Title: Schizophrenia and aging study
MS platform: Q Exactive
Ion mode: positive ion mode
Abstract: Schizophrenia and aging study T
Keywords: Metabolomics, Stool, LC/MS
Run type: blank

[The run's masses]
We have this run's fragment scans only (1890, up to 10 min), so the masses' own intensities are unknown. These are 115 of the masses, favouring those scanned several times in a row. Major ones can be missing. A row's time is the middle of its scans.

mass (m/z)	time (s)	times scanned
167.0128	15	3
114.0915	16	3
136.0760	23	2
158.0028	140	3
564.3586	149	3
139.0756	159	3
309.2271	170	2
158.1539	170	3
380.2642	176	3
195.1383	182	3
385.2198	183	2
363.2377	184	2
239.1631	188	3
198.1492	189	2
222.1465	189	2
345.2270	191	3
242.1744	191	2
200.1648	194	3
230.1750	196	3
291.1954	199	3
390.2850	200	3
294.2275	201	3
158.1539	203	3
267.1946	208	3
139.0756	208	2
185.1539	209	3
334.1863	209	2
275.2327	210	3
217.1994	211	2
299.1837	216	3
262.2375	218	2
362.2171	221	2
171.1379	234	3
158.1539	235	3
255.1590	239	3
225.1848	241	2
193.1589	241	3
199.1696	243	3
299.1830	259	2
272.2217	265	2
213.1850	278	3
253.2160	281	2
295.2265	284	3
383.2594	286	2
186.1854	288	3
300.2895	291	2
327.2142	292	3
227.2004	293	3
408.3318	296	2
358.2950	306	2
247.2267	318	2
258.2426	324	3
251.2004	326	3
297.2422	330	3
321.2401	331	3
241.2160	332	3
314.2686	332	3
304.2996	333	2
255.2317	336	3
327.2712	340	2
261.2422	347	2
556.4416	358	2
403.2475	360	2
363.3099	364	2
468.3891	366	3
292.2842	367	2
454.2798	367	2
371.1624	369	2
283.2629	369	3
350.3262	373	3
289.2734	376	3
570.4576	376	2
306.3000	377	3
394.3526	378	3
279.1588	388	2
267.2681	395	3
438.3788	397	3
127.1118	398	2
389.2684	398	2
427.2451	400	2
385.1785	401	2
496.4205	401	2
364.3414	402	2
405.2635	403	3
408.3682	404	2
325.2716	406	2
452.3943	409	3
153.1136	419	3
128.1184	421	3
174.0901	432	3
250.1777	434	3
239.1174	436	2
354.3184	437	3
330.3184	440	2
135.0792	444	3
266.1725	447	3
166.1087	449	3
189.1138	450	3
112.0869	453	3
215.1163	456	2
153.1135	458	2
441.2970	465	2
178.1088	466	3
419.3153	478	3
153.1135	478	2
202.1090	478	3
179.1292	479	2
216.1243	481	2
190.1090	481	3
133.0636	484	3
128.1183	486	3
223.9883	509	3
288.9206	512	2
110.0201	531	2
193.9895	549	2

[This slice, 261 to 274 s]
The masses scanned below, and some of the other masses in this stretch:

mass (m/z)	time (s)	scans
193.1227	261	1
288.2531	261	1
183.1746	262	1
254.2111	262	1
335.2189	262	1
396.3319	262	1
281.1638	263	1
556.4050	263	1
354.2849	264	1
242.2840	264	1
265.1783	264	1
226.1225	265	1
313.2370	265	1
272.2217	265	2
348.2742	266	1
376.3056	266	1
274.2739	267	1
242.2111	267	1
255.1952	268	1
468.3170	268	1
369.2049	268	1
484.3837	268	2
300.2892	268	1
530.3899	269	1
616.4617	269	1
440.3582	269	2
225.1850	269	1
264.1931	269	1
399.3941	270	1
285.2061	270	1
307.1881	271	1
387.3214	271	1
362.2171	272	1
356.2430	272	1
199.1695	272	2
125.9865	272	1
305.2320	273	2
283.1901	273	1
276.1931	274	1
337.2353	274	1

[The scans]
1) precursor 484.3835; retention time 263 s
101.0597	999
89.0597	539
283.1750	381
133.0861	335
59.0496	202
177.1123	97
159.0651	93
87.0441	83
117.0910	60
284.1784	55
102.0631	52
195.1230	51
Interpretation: Ion C24H54NO8+, likely [M+NH4]+ of C24H50O8; structure open.
Assigned peaks: 283.1750 C12H27O7+ | 195.1230 C8H19O5+ | 177.1123 C8H17O4+ | 159.0651 C7H11O4+ | 133.0861 C6H13O3+ | 117.0910 C6H13O2+ | 101.0597 C5H9O2+ | 89.0597 C4H9O2+ | 87.0441 C4H7O2+ | 59.0496 C3H7O+
Chance of each structure for C24H50O8 [M+NH4]+: 0.26 OCCCCCCCCCCCCOCCOCCOCCOCCOCCOCCO | 0.06 CCCCCCCCCCC(O)COCCOCCOCCOCCOCCOCCO | 0.68 something else

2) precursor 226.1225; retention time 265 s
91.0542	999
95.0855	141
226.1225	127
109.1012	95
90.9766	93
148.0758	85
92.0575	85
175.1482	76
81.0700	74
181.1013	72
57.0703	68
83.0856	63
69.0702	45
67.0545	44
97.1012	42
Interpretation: The ion is C15H16NO+.
Assigned peaks: 226.1225 C15H16NO+ (precursor) | 181.1013 C14H13+ loss of CH3NO | 148.0758 C9H10NO+ loss of C6H6 | 95.0855 C7H11+ | 91.0542 C7H7+ | 83.0856 C6H11+ | 81.0700 C6H9+ | 69.0702 C5H9+ | 67.0545 C5H7+ | 57.0703 C4H9+

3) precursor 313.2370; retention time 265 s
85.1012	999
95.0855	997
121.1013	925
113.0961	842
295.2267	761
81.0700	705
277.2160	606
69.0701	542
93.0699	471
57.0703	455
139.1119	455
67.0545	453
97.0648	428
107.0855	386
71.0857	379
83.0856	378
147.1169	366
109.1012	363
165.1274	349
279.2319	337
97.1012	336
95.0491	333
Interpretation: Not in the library, but it fragments like FA 18:3;O offset by +18.0106 = +H2O. That gives C18H33O4+. Suggests water added: a hydrated form, or a less dehydrated ion of the same compound. Treat the relationship as a lead only.
Assigned peaks: 295.2267 C18H31O3+ loss of H2O | 277.2160 C18H29O2+ loss of 2 H2O | 165.1274 C11H17O+ | 147.1169 C11H15+ | 139.1119 C9H15O+ | 113.0961 C7H13O+ | 109.1012 C8H13+ | 107.0855 C8H11+ | 97.1012 C7H13+ | 97.0648 C6H9O+ | 95.0855 C7H11+ | 95.0491 C6H7O+ | 93.0699 C7H9+ | 85.1012 C6H13+ | 83.0856 C6H11+ | 81.0700 C6H9+ | 71.0857 C5H11+ | 69.0701 C5H9+ | 67.0545 C5H7+ | 57.0703 C4H9+

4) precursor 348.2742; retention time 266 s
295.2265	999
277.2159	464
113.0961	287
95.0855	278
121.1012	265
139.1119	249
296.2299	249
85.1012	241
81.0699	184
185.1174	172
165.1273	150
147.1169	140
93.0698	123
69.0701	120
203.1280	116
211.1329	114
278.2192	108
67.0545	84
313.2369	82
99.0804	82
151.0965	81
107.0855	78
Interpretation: Tentatively the lipid FA 18:1;O3 (C18H34O5, [M+NH4]+).
Assigned peaks: 313.2369 C18H33O4+ loss of H2O + NH3 | 295.2265 C18H31O3+ loss of 2 H2O + NH3 | 277.2159 C18H29O2+ | 203.1280 C10H19O4+ | 185.1174 C10H17O3+ | 165.1273 C11H17O+ | 151.0965 C6H15O4+ | 147.1169 C11H15+ | 139.1119 C9H15O+ | 113.0961 C7H13O+ | 107.0855 C8H11+ | 99.0804 C6H11O+ | 95.0855 C7H11+ | 93.0698 C7H9+ | 85.1012 C6H13+ | 81.0699 C6H9+ | 69.0701 C5H9+ | 67.0545 C5H7+

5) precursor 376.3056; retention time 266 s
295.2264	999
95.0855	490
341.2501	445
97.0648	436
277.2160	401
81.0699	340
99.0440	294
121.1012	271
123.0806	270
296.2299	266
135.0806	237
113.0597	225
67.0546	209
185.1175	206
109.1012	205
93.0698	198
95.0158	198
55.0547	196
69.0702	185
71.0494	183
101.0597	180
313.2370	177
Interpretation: Ion C20H42NO5+, likely [M+NH4]+ of C20H38O5; structure open.
Assigned peaks: 313.2370 C18H33O4+ | 295.2264 C18H31O3+ | 277.2160 C18H29O2+ | 185.1175 C10H17O3+ | 135.0806 C9H11O+ | 113.0597 C6H9O2+ | 109.1012 C8H13+ | 101.0597 C5H9O2+ | 99.0440 C5H7O2+ | 97.0648 C6H9O+ | 95.0855 C7H11+ | 93.0698 C7H9+ | 81.0699 C6H9+ | 71.0494 C4H7O+ | 69.0702 C5H9+ | 67.0546 C5H7+ | 55.0547 C4H7+

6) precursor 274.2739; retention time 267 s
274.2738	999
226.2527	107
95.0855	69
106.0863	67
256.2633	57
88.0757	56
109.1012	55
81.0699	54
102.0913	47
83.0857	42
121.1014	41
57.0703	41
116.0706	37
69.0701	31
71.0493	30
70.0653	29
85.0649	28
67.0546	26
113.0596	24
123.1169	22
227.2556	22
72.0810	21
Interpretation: The ion is C16H36NO2+.
Assigned peaks: 274.2738 C16H36NO2+ (precursor) | 256.2633 C16H34NO+ loss of H2O | 226.2527 C15H32N+ loss of CH4O2 | 109.1012 C8H13+ | 95.0855 C7H11+ | 85.0649 C5H9O+ | 83.0857 C6H11+ | 81.0699 C6H9+ | 71.0493 C4H7O+ | 69.0701 C5H9+ | 67.0546 C5H7+ | 57.0703 C4H9+

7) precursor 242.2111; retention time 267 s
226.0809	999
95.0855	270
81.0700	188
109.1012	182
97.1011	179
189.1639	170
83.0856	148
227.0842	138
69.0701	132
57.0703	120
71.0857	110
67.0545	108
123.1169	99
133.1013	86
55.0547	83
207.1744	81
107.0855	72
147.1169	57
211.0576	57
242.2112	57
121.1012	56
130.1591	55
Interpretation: The ion is C14H28NO2+.
Assigned peaks: 242.2112 C14H28NO2+ (precursor) | 207.1744 C14H23O+ loss of H2O + NH3 | 189.1639 C14H21+ loss of 2 H2O + NH3 | 147.1169 C11H15+ | 133.1013 C10H13+ | 109.1012 C8H13+ | 107.0855 C8H11+ | 97.1011 C7H13+ | 95.0855 C7H11+ | 83.0856 C6H11+ | 81.0700 C6H9+ | 71.0857 C5H11+ | 69.0701 C5H9+ | 67.0545 C5H7+ | 57.0703 C4H9+ | 55.0547 C4H7+

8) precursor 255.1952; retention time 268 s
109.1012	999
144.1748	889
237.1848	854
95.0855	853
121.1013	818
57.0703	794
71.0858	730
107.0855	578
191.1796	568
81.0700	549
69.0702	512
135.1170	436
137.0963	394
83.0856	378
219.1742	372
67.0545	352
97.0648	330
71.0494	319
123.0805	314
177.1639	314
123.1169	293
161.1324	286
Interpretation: The ion is C15H27O3+.
Assigned peaks: 237.1848 C15H25O2+ loss of H2O | 219.1742 C15H23O+ loss of 2 H2O | 191.1796 C14H23+ loss of CH2O2 + H2O | 177.1639 C13H21+ loss of C2H6O3 | 161.1324 C12H17+ | 137.0963 C9H13O+ | 135.1170 C10H15+ | 109.1012 C8H13+ | 107.0855 C8H11+ | 97.0648 C6H9O+ | 95.0855 C7H11+ | 83.0856 C6H11+ | 81.0700 C6H9+ | 71.0858 C5H11+ | 71.0494 C4H7O+ | 69.0702 C5H9+ | 67.0545 C5H7+ | 57.0703 C4H9+

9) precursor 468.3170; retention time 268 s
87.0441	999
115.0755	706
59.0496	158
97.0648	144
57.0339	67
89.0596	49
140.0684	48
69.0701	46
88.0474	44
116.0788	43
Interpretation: Ion C22H46NO9+, likely [M+NH4]+ of C22H42O9; structure open.
Assigned peaks: 115.0755 C6H11O2+ | 97.0648 C6H9O+ | 89.0596 C4H9O2+ | 87.0441 C4H7O2+ | 69.0701 C5H9+ | 59.0496 C3H7O+ | 57.0339 C3H5O+

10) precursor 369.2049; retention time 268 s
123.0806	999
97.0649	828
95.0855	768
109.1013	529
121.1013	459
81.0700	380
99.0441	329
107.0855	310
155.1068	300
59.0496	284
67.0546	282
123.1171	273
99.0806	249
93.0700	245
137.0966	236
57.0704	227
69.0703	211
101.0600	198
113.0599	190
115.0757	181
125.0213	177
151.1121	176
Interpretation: Elutes with scan 4, and together they fit one molecule, C18H34O5, as [M+NH4]+ there and [M+K]+ here. From this scan alone: Low-mass fragments fit 155.1068 C9H15O2+, 151.1121 C10H15O+, 137.0966 C9H13O+, 115.0757 C6H11O2+, 113.0599 C6H9O2+, 109.1013 C8H13+, 107.0855 C8H11+, 101.0600 C5H9O2+, 99.0806 C6H11O+, 99.0441 C5H7O2+, 97.0649 C6H9O+, 95.0855 C7H11+, 93.0700 C7H9+, 81.0700 C6H9+, 69.0703 C5H9+, 67.0546 C5H7+, 59.0496 C3H7O+, 57.0704 C4H9+. Ranked ion formulas (unconfirmed): C23H29O4+, score 0.47. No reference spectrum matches.

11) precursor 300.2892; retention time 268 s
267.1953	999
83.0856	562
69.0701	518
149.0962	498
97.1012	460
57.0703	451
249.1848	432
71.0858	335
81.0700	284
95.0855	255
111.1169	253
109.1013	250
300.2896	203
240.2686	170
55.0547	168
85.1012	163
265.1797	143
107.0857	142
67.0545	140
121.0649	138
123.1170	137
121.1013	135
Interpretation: The ion is C18H38NO2+.
Assigned peaks: 300.2896 C18H38NO2+ (precursor) | 240.2686 C16H34N+ loss of C2H4O2 | 111.1169 C8H15+ | 109.1013 C8H13+ | 107.0857 C8H11+ | 97.1012 C7H13+ | 95.0855 C7H11+ | 85.1012 C6H13+ | 83.0856 C6H11+ | 81.0700 C6H9+ | 71.0858 C5H11+ | 69.0701 C5H9+ | 67.0545 C5H7+ | 57.0703 C4H9+ | 55.0547 C4H7+

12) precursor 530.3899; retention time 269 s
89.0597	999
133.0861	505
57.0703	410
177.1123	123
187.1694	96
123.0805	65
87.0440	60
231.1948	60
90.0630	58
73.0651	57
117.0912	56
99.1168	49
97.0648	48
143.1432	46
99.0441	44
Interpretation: [M+NH4]+ of C25H52O10; best candidate, uncertain: CCCCCCCOCCOCCOCCOCCOCCOCCOCCOCCOCCO. Class: Organooxygen compounds.
Assigned peaks: 231.1948 C13H27O3+ | 187.1694 C11H23O2+ | 177.1123 C8H17O4+ | 143.1432 C9H19O+ | 133.0861 C6H13O3+ | 117.0912 C6H13O2+ | 99.1168 C7H15+ | 99.0441 C5H7O2+ | 97.0648 C6H9O+ | 89.0597 C4H9O2+ | 87.0440 C4H7O2+ | 73.0651 C4H9O+ | 57.0703 C4H9+
Chance of each structure for C25H52O10 [M+NH4]+: 0.62 CCCCCCCOCCOCCOCCOCCOCCOCCOCCOCCOCCO | 0.38 something else

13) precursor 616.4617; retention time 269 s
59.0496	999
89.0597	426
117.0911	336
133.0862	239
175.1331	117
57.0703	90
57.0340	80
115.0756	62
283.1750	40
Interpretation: Likely PPG (10), CC(O)COC(C)COC(C)COC(C)COC(C)COC(C)COC(C)COC(C)COC(C)COC(C)CO (C30H62O11, [M+NH4]+). Class: Organooxygen compounds.
Assigned peaks: 283.1750 C12H27O7+ | 175.1331 C9H19O3+ | 133.0862 C6H13O3+ | 117.0911 C6H13O2+ | 115.0756 C6H11O2+ | 89.0597 C4H9O2+ from *COC(C)CO | 59.0496 C3H7O+ | 57.0703 C4H9+ | 57.0340 C3H5O+
Chance of each structure for C30H62O11 [M+NH4]+: 0.77 PPG (10), CC(O)COC(C)COC(C)COC(C)COC(C)COC(C)COC(C)COC(C)COC(C)COC(C)CO | 0.06 CC(O)COC(C)COC(C)COC(C)COC(C)COCC(C)OCC(C)OCC(C)OCC(C)OCC(C)O | 0.17 something else

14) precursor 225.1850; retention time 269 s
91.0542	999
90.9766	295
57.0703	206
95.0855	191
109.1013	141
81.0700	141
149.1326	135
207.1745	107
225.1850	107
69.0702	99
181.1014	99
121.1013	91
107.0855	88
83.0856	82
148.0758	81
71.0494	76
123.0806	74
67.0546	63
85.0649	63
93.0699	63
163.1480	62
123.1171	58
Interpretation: The ion is C14H25O2+.
Assigned peaks: 225.1850 C14H25O2+ (precursor) | 207.1745 C14H23O+ loss of H2O | 163.1480 C12H19+ loss of C2H6O2 | 149.1326 C11H17+ loss of C3H8O2 | 109.1013 C8H13+ | 107.0855 C8H11+ | 95.0855 C7H11+ | 93.0699 C7H9+ | 91.0542 C7H7+ | 85.0649 C5H9O+ | 83.0856 C6H11+ | 81.0700 C6H9+ | 71.0494 C4H7O+ | 69.0702 C5H9+ | 67.0546 C5H7+ | 57.0703 C4H9+

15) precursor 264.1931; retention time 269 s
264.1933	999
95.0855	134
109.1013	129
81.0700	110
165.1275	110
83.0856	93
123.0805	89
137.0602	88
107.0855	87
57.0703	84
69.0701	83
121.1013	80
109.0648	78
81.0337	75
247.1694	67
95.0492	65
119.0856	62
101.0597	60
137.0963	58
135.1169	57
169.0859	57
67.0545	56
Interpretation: The ion is C14H27NNaO2+. This ion alone may not settle the call.
Assigned peaks: 264.1933 C14H27NNaO2+ (precursor) | 165.1275 C11H17O+ | 137.0963 C9H13O+ | 135.1169 C10H15+ | 119.0856 C9H11+ | 109.1013 C8H13+ | 109.0648 C7H9O+ | 107.0855 C8H11+ | 101.0597 C5H9O2+ | 95.0855 C7H11+ | 95.0492 C6H7O+ | 83.0856 C6H11+ | 81.0700 C6H9+ | 81.0337 C5H5O+ | 69.0701 C5H9+ | 67.0545 C5H7+ | 57.0703 C4H9+

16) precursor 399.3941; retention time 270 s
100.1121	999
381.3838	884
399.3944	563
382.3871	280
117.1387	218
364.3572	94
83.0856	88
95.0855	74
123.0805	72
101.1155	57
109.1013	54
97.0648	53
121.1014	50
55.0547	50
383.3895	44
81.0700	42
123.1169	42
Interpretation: The ion is C24H51N2O2+.
Assigned peaks: 399.3944 C24H51N2O2+ (precursor) | 381.3838 C24H49N2O+ loss of H2O | 364.3572 C24H46NO+ loss of H2O + NH3 | 117.1387 C6H17N2+ | 109.1013 C8H13+ | 100.1121 C6H14N+ | 97.0648 C6H9O+ | 95.0855 C7H11+ | 83.0856 C6H11+ | 81.0700 C6H9+ | 55.0547 C4H7+

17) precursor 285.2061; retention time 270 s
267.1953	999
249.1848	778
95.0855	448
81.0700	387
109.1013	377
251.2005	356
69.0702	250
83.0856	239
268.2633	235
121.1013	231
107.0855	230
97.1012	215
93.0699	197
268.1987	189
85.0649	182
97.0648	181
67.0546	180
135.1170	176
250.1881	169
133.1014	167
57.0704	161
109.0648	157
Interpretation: Ion C16H29O4+, likely [M+H]+ of C16H28O4; structure open.
Assigned peaks: 267.1953 C16H27O3+ loss of H2O | 249.1848 C16H25O2+ loss of 2 H2O | 135.1170 C10H15+ | 133.1014 C10H13+ | 109.1013 C8H13+ | 109.0648 C7H9O+ | 107.0855 C8H11+ | 97.1012 C7H13+ | 97.0648 C6H9O+ | 95.0855 C7H11+ | 93.0699 C7H9+ | 85.0649 C5H9O+ | 83.0856 C6H11+ | 81.0700 C6H9+ | 69.0702 C5H9+ | 67.0546 C5H7+ | 57.0704 C4H9+

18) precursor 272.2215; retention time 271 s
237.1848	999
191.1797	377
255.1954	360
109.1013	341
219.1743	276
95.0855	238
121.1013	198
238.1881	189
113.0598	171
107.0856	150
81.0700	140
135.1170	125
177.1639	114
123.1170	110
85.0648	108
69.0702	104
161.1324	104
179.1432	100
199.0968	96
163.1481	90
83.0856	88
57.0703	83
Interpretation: The ion is C15H30NO3+.
Assigned peaks: 255.1954 C15H27O3+ loss of NH3 | 237.1848 C15H25O2+ loss of H2O + NH3 | 219.1743 C15H23O+ loss of 2 H2O + NH3 | 191.1797 C14H23+ | 179.1432 C12H19O+ | 177.1639 C13H21+ | 163.1481 C12H19+ | 161.1324 C12H17+ | 135.1170 C10H15+ | 113.0598 C6H9O2+ | 109.1013 C8H13+ | 107.0856 C8H11+ | 95.0855 C7H11+ | 85.0648 C5H9O+ | 83.0856 C6H11+ | 81.0700 C6H9+ | 69.0702 C5H9+ | 57.0703 C4H9+

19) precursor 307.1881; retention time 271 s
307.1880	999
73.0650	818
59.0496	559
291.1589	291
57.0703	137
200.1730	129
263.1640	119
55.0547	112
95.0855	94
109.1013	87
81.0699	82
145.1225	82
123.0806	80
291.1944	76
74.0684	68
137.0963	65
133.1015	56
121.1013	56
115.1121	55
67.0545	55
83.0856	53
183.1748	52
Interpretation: Elutes with scan 17, and the two masses fit one molecule, C16H28O4, as [M+H]+ there and [M+Na]+ here. That would make the ion C16H28NaO4+.
Assigned peaks: 307.1880 C16H28NaO4+ (precursor) | 183.1748 C12H23O+ | 145.1225 C8H17O2+ | 137.0963 C9H13O+ | 133.1015 C10H13+ | 115.1121 C7H15O+ | 109.1013 C8H13+ | 95.0855 C7H11+ | 83.0856 C6H11+ | 81.0699 C6H9+ | 73.0650 C4H9O+ | 67.0545 C5H7+ | 59.0496 C3H7O+ | 57.0703 C4H9+ | 55.0547 C4H7+

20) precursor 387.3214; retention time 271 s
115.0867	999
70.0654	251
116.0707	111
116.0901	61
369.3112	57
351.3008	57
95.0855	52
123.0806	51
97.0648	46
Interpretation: Tentatively 3-hydroxyhexadecanoyl ornithine, CCCCCCCCCCCCCC(O)CC(=O)NC(CCCN)C(=O)O or a related isomer (C21H42N2O4, [M+H]+). Class: Carboxylic acids and derivatives.
Assigned peaks: 369.3112 C21H41N2O3+ loss of H2O | 351.3008 C21H39N2O2+ loss of 2 H2O | 116.0707 C5H10NO2+ | 115.0867 C5H11N2O+ | 97.0648 C6H9O+ | 95.0855 C7H11+ | 70.0654 C4H8N+

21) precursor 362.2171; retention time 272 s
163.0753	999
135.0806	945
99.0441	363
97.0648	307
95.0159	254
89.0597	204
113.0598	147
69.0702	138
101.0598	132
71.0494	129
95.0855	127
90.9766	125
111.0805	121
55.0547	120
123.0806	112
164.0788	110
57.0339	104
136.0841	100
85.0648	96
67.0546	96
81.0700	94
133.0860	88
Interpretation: Ion formula probably C17H32NO7+.
Assigned peaks: 163.0753 C10H11O2+ | 135.0806 C9H11O+ | 133.0860 C6H13O3+ | 113.0598 C6H9O2+ | 111.0805 C7H11O+ | 101.0598 C5H9O2+ | 99.0441 C5H7O2+ | 97.0648 C6H9O+ | 95.0855 C7H11+ | 89.0597 C4H9O2+ | 85.0648 C5H9O+ | 81.0700 C6H9+ | 71.0494 C4H7O+ | 69.0702 C5H9+ | 67.0546 C5H7+ | 57.0339 C3H5O+ | 55.0547 C4H7+
Chance of each structure for C17H28O7 [M+NH4]+: 0.20 Monic acid A, CC(=CC(=O)O)CC1OCC(CC2OC2C(C)C(C)O)C(O)C1O | 0.80 something else

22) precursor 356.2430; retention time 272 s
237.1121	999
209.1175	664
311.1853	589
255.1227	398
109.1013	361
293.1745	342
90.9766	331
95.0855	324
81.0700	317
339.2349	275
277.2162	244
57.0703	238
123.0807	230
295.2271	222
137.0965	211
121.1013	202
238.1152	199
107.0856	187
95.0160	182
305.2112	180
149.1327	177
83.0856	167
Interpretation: Ion formula probably C19H34NO5+.
Assigned peaks: 311.1853 C17H27O5+ loss of C2H7N | 295.2271 C18H31O3+ loss of CH3NO2 | 293.1745 C17H25O4+ | 277.2162 C18H29O2+ loss of CH5NO3 | 255.1227 C13H19O5+ | 209.1175 C12H17O3+ | 149.1327 C11H17+ | 137.0965 C9H13O+ | 109.1013 C8H13+ | 107.0856 C8H11+ | 95.0855 C7H11+ | 83.0856 C6H11+ | 81.0700 C6H9+ | 57.0703 C4H9+

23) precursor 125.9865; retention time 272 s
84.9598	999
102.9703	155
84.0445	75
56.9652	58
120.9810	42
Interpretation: Probably not a sample metabolite as such: calcium adduct ion, CaC3H4NO2+.

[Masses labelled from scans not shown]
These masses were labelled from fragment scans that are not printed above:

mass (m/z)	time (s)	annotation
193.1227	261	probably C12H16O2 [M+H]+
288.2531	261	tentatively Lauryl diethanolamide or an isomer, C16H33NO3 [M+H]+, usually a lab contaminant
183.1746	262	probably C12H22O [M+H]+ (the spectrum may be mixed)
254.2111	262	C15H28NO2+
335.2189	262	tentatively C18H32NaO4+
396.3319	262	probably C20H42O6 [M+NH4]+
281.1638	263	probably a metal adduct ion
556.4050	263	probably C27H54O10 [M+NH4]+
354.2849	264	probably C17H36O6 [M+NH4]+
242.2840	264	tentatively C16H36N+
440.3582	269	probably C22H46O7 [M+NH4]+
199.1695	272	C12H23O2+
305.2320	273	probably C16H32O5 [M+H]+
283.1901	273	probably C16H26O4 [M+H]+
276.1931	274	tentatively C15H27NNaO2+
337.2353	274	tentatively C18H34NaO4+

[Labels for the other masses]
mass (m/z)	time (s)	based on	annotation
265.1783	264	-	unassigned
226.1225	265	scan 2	C15H16NO+
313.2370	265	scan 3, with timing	probably [M+H-H2O]+ of the molecule that gives 348.2742 (tentatively FA 18:1;O3)
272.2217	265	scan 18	C15H30NO3+
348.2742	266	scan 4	tentatively FA 18:1;O3, C18H34O5 [M+NH4]+
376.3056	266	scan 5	probably C20H38O5 [M+NH4]+
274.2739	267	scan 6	C16H36NO2+
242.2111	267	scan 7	C14H28NO2+
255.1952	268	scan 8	C15H27O3+
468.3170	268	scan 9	probably C22H42O9 [M+NH4]+
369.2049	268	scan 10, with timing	probably [M+K]+ of the molecule that gives 348.2742 (tentatively FA 18:1;O3)
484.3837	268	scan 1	probably C24H50O8 [M+NH4]+
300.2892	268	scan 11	C18H38NO2+
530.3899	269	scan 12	tentatively CCCCCCCOCCOCCOCCOCCOCCOCCOCCOCCOCCO, C25H52O10 [M+NH4]+, usually a lab contaminant
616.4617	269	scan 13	likely PPG (10), C30H62O11 [M+NH4]+, usually a lab contaminant
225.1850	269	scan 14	C14H25O2+
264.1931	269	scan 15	probably C14H27NNaO2+
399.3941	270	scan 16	C24H51N2O2+
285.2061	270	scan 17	probably C16H28O4 [M+H]+
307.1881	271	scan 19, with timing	probably [M+Na]+ of the molecule that gives 285.2061 (C16H28O4)
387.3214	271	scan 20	tentatively 3-hydroxyhexadecanoyl ornithine or an isomer, C21H42N2O4 [M+H]+
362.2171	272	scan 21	tentatively C17H32NO7+
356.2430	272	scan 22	tentatively C19H34NO5+
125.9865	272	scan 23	probably a calcium adduct ion

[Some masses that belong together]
- At 266 s, 3 masses probably come from one molecule, tentatively FA 18:1;O3 (C18H34O5): 348.2742 [M+NH4]+, 369.2049 [M+K]+ and 313.2370 [M+H-H2O]+.
- At 270 s, 2 masses probably come from one molecule, C16H28O4: 285.2061 [M+H]+ and 307.1881 [M+Na]+.